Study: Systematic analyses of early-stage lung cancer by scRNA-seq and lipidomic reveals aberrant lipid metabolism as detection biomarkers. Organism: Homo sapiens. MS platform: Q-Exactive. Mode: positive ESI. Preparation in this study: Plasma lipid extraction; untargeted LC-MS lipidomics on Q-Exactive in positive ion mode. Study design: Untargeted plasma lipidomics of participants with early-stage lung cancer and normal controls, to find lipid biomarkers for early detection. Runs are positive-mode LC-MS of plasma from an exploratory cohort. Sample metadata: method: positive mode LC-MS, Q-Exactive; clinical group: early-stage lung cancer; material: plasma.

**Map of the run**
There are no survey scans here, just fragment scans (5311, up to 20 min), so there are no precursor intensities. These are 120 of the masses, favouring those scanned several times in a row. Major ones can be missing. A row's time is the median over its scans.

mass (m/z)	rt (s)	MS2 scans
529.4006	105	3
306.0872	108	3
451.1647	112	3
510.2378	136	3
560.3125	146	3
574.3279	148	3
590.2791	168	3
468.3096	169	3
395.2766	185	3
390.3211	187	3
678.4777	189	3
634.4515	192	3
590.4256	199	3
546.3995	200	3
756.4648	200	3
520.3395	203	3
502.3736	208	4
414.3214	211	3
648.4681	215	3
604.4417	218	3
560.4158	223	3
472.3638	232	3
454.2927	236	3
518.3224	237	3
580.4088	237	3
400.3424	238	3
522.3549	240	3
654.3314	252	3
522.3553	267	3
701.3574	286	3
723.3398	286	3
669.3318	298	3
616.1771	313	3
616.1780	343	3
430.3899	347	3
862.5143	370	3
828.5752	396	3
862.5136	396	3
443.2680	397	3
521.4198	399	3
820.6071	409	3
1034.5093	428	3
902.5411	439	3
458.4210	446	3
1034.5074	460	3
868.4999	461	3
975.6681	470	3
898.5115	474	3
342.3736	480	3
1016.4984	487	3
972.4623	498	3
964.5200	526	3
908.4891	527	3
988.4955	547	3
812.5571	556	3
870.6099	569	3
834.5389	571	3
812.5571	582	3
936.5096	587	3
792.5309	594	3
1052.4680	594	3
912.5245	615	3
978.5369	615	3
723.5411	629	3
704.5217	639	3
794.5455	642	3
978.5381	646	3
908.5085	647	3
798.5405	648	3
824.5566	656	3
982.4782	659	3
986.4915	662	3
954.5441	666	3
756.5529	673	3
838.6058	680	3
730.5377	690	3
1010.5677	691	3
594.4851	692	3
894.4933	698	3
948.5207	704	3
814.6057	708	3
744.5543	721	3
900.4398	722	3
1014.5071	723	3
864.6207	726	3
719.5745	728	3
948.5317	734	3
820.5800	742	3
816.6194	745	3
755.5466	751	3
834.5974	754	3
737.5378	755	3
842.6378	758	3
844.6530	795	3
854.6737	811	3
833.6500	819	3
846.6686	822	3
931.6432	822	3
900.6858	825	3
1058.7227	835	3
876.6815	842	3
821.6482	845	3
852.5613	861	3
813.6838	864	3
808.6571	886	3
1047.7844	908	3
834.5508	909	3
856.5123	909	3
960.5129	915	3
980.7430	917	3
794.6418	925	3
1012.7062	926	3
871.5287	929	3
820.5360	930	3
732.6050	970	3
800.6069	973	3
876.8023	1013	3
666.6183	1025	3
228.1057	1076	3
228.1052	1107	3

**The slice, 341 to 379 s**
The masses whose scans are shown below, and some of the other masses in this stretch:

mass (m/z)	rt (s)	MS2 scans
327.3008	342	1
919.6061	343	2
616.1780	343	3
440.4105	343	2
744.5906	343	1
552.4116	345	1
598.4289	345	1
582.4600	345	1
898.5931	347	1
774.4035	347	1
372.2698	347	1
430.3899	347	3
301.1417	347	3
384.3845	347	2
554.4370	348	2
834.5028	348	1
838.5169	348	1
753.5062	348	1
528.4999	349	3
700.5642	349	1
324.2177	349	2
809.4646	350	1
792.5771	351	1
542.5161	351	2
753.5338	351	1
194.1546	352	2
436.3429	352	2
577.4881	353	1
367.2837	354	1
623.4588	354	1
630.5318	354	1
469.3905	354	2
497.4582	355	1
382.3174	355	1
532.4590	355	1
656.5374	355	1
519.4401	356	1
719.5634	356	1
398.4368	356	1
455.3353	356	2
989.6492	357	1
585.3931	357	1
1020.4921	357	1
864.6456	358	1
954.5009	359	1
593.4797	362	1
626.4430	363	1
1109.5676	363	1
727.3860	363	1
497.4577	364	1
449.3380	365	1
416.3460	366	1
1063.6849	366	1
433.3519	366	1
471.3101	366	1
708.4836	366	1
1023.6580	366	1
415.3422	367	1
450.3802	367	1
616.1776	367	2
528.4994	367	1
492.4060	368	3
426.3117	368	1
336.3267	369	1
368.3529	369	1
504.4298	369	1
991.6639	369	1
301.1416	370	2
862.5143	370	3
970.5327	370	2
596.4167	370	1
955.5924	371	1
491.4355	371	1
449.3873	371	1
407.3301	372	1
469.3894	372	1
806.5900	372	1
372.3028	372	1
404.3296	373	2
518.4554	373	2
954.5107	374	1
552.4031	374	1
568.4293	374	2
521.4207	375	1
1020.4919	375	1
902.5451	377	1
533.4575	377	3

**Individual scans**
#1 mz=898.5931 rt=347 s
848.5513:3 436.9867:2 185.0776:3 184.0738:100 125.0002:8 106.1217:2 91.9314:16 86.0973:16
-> Likely the lipid PC 44:10;O (C52H84NO9P, [M+H]+).
Annotated peaks:
- 86.0973: C5H12N+
- 125.0002: C2H6O4P+

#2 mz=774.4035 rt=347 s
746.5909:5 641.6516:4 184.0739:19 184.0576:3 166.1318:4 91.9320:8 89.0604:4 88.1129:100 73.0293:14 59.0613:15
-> Small ions: 88.1129 C5H14N+, 73.0293 C3H5O2+, 59.0613 C2H7N2+.

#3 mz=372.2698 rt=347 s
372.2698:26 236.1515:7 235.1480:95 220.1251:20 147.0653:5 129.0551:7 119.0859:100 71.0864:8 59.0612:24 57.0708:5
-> Formula candidates: C27H34N+ 0.73. If C27H34N+: fragments: 235.1480 C18H19+, 119.0859 C9H11+, 71.0864 C5H11+, 57.0708 C4H9+.

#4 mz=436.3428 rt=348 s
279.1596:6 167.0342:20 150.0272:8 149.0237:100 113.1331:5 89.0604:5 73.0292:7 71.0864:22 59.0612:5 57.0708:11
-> Ion C26H46NO4+, likely [M+NH4]+ of C26H42O4; structure open.
Annotated peaks:
- 57.0708: C4H9+
- 71.0864: C5H11+
- 73.0292: C3H5O2+
- 113.1331: C8H17+
- 149.0237: C8H5O3+
- 167.0342: C8H7O4+
- 279.1596: C16H23O4+
Candidates for C26H42O4 [M+NH4]+, with the chance of each:
- 11% Dinonyl phthalate, CCCCCCCCCOC(=O)c1ccccc1C(=O)OCCCCCCCCC
- 5% Octyl decyl phthalate, CCCCCCCCCCOC(=O)c1ccccc1C(=O)OCCCCCCCC
- 4% 1-O-heptyl 2-O-undecyl benzene-1,2-dicarboxylate, CCCCCCCCCCCOC(=O)c1ccccc1C(=O)OCCCCCCC
- 3% bis(2-ethylheptyl) benzene-1,2-dicarboxylate, CCCCCC(CC)COC(=O)c1ccccc1C(=O)OCC(CC)CCCCC
- 77% not listed

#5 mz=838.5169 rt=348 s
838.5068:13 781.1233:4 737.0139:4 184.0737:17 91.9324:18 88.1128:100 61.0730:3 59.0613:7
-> Small ions: 88.1128 C5H14N+, 59.0613 C2H7N2+.

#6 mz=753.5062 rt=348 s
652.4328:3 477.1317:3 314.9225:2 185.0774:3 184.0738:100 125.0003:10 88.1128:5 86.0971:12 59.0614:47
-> Small ions: 86.0971 C5H12N+, 59.0614 C2H7N2+.

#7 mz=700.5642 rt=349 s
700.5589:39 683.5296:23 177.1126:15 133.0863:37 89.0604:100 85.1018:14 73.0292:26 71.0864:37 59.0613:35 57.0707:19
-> Small ions: 89.0604 C4H9O2+, 85.1018 C6H13+, 73.0292 C3H5O2+, 71.0864 C5H11+, 59.0613 C2H7N2+, 57.0707 C4H9+.

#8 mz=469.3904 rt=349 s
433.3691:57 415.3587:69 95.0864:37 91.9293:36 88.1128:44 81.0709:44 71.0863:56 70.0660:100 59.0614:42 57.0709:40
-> Neutral losses: 3 H2O to 415.3587. Small ions: 95.0864 C7H11+, 88.1128 C5H14N+, 81.0709 C6H9+, 71.0863 C5H11+, 70.0660 C4H8N+, 59.0614 C2H7N2+, 57.0709 C4H9+.

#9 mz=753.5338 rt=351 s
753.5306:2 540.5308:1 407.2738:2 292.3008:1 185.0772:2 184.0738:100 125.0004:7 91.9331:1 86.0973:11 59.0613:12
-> Small ions: 86.0973 C5H12N+, 59.0613 C2H7N2+.

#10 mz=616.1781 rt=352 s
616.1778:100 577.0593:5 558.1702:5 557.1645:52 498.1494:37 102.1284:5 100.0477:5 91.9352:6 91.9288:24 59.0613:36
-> Small ions: 102.1284 C6H16N+, 59.0613 C2H7N2+.

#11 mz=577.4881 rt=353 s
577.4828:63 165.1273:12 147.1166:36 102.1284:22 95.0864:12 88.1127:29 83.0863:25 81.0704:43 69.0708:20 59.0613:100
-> Small ions: 102.1284 C6H16N+, 95.0864 C7H11+, 88.1127 C5H14N+, 83.0863 C6H11+, 81.0704 C6H9+, 69.0708 C5H9+, 59.0613 C2H7N2+.

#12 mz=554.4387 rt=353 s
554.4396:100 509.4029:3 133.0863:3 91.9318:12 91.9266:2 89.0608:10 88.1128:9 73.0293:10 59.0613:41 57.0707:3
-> Small ions: 89.0608 C4H9O2+, 88.1128 C5H14N+, 73.0293 C3H5O2+, 59.0613 C2H7N2+, 57.0707 C4H9+.

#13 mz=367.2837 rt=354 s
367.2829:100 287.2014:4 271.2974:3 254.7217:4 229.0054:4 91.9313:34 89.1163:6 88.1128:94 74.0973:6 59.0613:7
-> Small ions: 88.1128 C5H14N+, 74.0973 C4H12N+, 59.0613 C2H7N2+.

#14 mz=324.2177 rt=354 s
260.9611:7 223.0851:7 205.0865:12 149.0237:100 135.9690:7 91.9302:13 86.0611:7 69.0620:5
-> Ion C18H30NO4+, likely [M+NH4]+ of C18H26O4; structure open. Likely class: Benzene and substituted derivatives.
Annotated peaks:
- 149.0237: C8H5O3+
Candidates for C18H26O4 [M+NH4]+, with the chance of each:
- 8% Dipentyl phthalate, CCCCCOC(=O)c1ccccc1C(=O)OCCCCC
- 3% 1-O-hexyl 2-O-(2-methylpropyl) benzene-1,2-dicarboxylate, CCCCCCOC(=O)c1ccccc1C(=O)OCC(C)C
- 3% 1-O-butyl 2-O-hexyl benzene-1,2-dicarboxylate, CCCCCCOC(=O)c1ccccc1C(=O)OCCCC
- 86% not listed

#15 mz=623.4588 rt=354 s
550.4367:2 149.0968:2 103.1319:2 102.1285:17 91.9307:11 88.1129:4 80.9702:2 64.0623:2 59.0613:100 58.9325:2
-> Small ions: 102.1285 C6H16N+, 59.0613 C2H7N2+.

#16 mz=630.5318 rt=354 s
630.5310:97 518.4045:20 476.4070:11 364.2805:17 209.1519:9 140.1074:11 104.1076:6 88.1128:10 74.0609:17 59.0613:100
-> Small ions: 104.1076 C5H14NO+, 88.1128 C5H14N+, 74.0609 C3H8NO+, 59.0613 C2H7N2+.

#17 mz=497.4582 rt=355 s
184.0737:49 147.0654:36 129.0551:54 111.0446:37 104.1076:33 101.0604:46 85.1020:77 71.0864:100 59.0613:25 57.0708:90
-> Small ions: 104.1076 C5H14NO+, 85.1020 C6H13+, 71.0864 C5H11+, 59.0613 C2H7N2+, 57.0708 C4H9+.

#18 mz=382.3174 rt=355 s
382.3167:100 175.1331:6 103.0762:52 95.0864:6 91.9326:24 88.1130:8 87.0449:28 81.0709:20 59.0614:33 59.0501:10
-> Small ions: 95.0864 C7H11+, 88.1130 C5H14N+, 87.0449 C4H7O2+, 81.0709 C6H9+, 59.0614 C2H7N2+, 59.0501 C3H7O+. Formula candidates: C20H40N5O2+ 0.38.

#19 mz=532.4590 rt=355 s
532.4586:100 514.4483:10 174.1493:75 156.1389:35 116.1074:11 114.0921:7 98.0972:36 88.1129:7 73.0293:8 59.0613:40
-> Small ions: 98.0972 C6H12N+, 88.1129 C5H14N+, 73.0293 C3H5O2+, 59.0613 C2H7N2+.

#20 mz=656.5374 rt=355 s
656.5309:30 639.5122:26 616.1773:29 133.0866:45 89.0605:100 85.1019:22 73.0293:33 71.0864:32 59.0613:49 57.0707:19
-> Neutral losses: NH3 to 639.5122. Small ions: 89.0605 C4H9O2+, 85.1019 C6H13+, 73.0293 C3H5O2+, 71.0864 C5H11+, 59.0613 C2H7N2+, 57.0707 C4H9+.

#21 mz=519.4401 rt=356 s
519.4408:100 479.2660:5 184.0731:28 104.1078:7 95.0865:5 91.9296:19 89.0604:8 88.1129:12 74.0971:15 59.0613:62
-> Small ions: 104.1078 C5H14NO+, 95.0865 C7H11+, 89.0604 C4H9O2+, 88.1129 C5H14N+, 74.0971 C4H12N+, 59.0613 C2H7N2+.

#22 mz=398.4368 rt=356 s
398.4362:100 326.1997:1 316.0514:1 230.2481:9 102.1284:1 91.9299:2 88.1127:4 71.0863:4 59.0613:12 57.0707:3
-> Small ions: 102.1284 C6H16N+, 88.1127 C5H14N+, 71.0863 C5H11+, 59.0613 C2H7N2+, 57.0707 C4H9+.

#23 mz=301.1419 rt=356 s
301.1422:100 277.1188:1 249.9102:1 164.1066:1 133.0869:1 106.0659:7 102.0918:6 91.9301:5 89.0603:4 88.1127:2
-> Small ions: 106.0659 C7H8N+, 89.0603 C4H9O2+, 88.1127 C5H14N+.

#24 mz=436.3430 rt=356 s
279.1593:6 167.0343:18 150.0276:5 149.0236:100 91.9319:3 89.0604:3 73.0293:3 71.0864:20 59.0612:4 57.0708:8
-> Ion C26H46NO4+, likely [M+NH4]+ of C26H42O4; structure open.
Annotated peaks:
- 57.0708: C4H9+
- 71.0864: C5H11+
- 149.0236: C8H5O3+
- 167.0343: C8H7O4+
- 279.1593: C16H23O4+
Candidates for C26H42O4 [M+NH4]+, with the chance of each:
- 11% Dinonyl phthalate, CCCCCCCCCOC(=O)c1ccccc1C(=O)OCCCCCCCCC
- 5% Octyl decyl phthalate, CCCCCCCCCCOC(=O)c1ccccc1C(=O)OCCCCCCCC
- 4% 1-O-heptyl 2-O-undecyl benzene-1,2-dicarboxylate, CCCCCCCCCCCOC(=O)c1ccccc1C(=O)OCCCCCCC
- 3% bis(2-ethylheptyl) benzene-1,2-dicarboxylate, CCCCCC(CC)COC(=O)c1ccccc1C(=O)OCC(CC)CCCCC
- 77% not listed

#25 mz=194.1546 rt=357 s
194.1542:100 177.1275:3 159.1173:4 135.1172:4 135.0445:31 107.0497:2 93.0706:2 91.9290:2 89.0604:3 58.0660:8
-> Ion C12H20NO+, likely [M+H]+ of C12H19NO; structure open.

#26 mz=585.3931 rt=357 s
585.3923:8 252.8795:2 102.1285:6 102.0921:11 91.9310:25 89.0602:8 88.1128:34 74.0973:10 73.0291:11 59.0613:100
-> Small ions: 102.1285 C6H16N+, 89.0602 C4H9O2+, 88.1128 C5H14N+, 74.0973 C4H12N+, 73.0291 C3H5O2+, 59.0613 C2H7N2+.

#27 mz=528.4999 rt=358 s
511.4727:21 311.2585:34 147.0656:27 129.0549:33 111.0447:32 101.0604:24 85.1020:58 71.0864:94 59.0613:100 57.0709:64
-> Ion C32H66NO4+, likely [M+NH4]+ of C32H62O4; structure open.
Annotated peaks:
- 57.0709: C4H9+
- 71.0864: C5H11+
- 85.1020: C6H13+
- 101.0604: C5H9O2+
- 111.0447: C6H7O2+
- 129.0549: C6H9O3+
- 147.0656: C6H11O4+
- 511.4727: C32H63O4+
Candidates for C32H62O4 [M+NH4]+, with the chance of each:
- 16% bis(11-methyldodecyl) hexanedioate, CC(C)CCCCCCCCCCOC(=O)CCCCC(=O)OCCCCCCCCCCC(C)C
- 12% ditridecyl hexanedioate, CCCCCCCCCCCCCOC(=O)CCCCC(=O)OCCCCCCCCCCCCC
- 72% not listed

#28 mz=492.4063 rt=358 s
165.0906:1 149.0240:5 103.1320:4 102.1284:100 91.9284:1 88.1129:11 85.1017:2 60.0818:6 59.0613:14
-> Tentative composition C30H54NO4+.
Annotated peaks:
- 60.0818: C3H10N+
- 88.1129: C5H14N+
- 102.1284: C6H16N+
- 149.0240: C8H5O3+

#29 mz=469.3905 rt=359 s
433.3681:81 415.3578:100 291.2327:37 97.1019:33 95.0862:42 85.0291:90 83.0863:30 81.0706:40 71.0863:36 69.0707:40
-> Tentative composition C28H53O5+. This scan alone may not settle the call.
Annotated peaks:
- 69.0707: C5H9+
- 71.0863: C5H11+
- 81.0706: C6H9+
- 83.0863: C6H11+
- 85.0291: C4H5O2+
- 95.0862: C7H11+
- 97.1019: C7H13+
- 415.3578: C28H47O2+
- 433.3681: C28H49O3+

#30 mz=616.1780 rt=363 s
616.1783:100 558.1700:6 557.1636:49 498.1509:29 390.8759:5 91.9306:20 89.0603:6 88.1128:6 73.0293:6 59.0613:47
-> Small ions: 89.0603 C4H9O2+, 88.1128 C5H14N+, 73.0293 C3H5O2+, 59.0613 C2H7N2+.

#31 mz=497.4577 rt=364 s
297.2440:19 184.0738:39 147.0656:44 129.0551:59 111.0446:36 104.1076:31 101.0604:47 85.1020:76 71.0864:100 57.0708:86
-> Small ions: 104.1076 C5H14NO+, 85.1020 C6H13+, 71.0864 C5H11+, 57.0708 C4H9+.

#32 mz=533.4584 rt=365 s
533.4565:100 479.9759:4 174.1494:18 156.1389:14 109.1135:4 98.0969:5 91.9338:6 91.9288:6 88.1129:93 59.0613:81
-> Small ions: 98.0969 C6H12N+, 88.1129 C5H14N+, 59.0613 C2H7N2+.

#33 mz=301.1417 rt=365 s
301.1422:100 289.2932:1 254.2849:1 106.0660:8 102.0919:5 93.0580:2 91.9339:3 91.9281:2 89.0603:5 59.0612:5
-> Small ions: 106.0660 C7H8N+, 89.0603 C4H9O2+, 59.0612 C2H7N2+.

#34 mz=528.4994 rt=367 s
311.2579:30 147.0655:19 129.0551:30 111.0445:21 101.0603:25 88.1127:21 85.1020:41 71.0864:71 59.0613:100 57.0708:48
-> Ion formula C32H66NO4+; adduct and structure open.
Annotated peaks:
- 57.0708: C4H9+
- 71.0864: C5H11+
- 85.1020: C6H13+
- 101.0603: C5H9O2+
- 111.0445: C6H7O2+
- 129.0551: C6H9O3+
- 147.0655: C6H11O4+

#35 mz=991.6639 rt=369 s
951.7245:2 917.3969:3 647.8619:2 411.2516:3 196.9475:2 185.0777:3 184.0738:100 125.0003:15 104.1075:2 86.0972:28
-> Tentative composition C48H101N2O14P2+.
Annotated peaks:
- 86.0972: C5H12N+
- 125.0003: C2H6O4P+

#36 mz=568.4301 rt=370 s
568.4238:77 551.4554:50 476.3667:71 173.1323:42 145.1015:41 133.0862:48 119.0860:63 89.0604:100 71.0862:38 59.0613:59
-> Small ions: 145.1015 C11H13+, 119.0860 C9H11+, 89.0604 C4H9O2+, 71.0862 C5H11+, 59.0613 C2H7N2+.

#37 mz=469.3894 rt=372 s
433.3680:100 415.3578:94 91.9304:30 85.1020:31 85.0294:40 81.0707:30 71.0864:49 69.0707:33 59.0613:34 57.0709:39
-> Tentative composition C28H53O5+. This scan alone may not settle the call.
Annotated peaks:
- 57.0709: C4H9+
- 69.0707: C5H9+
- 71.0864: C5H11+
- 81.0707: C6H9+
- 85.0294: C4H5O2+
- 85.1020: C6H13+
- 415.3578: C28H47O2+
- 433.3680: C28H49O3+

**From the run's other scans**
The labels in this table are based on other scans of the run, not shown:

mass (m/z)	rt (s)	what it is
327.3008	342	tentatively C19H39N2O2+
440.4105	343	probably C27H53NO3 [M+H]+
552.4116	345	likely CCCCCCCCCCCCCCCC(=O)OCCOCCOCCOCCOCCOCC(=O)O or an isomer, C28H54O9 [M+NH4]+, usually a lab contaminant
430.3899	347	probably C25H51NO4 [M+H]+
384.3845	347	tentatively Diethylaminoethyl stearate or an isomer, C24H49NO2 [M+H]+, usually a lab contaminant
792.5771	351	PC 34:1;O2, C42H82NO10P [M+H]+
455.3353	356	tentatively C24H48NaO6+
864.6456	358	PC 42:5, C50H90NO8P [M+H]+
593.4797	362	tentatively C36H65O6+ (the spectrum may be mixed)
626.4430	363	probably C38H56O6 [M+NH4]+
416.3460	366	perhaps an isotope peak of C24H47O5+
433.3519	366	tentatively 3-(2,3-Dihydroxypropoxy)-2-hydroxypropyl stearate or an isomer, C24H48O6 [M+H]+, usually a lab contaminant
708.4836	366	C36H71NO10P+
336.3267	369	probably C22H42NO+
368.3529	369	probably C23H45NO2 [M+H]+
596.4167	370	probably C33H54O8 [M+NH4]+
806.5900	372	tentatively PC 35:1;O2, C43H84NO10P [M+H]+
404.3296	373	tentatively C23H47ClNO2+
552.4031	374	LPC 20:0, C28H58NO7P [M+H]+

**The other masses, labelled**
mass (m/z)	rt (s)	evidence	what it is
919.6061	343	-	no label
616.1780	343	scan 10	no label
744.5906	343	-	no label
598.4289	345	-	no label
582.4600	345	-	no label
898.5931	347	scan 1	likely PC 44:10;O, C52H84NO9P [M+H]+
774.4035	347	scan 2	no label
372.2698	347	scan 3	no label
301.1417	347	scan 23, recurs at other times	no label (perhaps background, or a peak's tail)
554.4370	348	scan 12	no label
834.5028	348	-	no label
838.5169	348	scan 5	no label
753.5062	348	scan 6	no label
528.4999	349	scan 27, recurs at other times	probably C32H62O4 [M+NH4]+ (perhaps background, or a peak's tail)
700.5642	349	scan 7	no label
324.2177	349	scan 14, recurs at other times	probably C18H26O4 [M+NH4]+ (perhaps background, or a peak's tail)
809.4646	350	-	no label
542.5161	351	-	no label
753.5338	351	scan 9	no label
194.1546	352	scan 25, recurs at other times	probably C12H19NO [M+H]+ (perhaps background, or a peak's tail)
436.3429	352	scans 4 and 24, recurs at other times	probably C26H42O4 [M+NH4]+ (perhaps background, or a peak's tail)
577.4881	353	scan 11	no label
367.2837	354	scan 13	no label
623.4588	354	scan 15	no label
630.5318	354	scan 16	no label
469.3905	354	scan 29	tentatively C28H53O5+
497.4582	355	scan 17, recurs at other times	no label (perhaps background, or a peak's tail)
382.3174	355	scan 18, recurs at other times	no label (perhaps background, or a peak's tail)
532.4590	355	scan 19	no label
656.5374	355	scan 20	no label
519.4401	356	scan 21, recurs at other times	no label (perhaps background, or a peak's tail)
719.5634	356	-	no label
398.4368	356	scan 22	no label
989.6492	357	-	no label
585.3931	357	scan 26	no label
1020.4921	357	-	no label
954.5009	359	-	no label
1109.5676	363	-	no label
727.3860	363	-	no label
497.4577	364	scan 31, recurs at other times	no label (perhaps background, or a peak's tail)
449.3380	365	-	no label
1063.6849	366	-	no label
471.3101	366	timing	probably [M+K]+ of the molecule that gives 433.3519 (C24H48O6), usually a lab contaminant
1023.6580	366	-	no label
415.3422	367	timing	probably [M+H-H2O]+ of the molecule that gives 433.3519 (C24H48O6), usually a lab contaminant
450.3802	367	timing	probably [M+NH4]+ of the molecule that gives 433.3519 (C24H48O6), usually a lab contaminant
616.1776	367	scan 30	no label
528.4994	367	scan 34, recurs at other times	C32H66NO4+ (perhaps background, or a peak's tail)
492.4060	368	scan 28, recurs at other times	tentatively C30H54NO4+ (perhaps background, or a peak's tail)
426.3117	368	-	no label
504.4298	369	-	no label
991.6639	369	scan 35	tentatively C48H101N2O14P2+
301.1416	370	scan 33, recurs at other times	no label (perhaps background, or a peak's tail)
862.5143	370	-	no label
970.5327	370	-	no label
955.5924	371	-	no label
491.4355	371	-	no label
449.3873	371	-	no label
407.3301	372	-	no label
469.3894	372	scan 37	tentatively C28H53O5+
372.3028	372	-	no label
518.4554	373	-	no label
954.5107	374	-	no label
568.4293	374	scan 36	no label
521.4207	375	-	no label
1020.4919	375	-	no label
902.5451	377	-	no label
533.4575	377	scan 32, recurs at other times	no label (perhaps background, or a peak's tail)

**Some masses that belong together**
- At 366 s, 4 masses probably come from one molecule, tentatively 3-(2,3-Dihydroxypropoxy)-2-hydroxypropyl stearate or an isomer (C24H48O6), usually a lab contaminant: 433.3519 [M+H]+, 450.3802 [M+NH4]+, 471.3101 [M+K]+ and 415.3422 [M+H-H2O]+.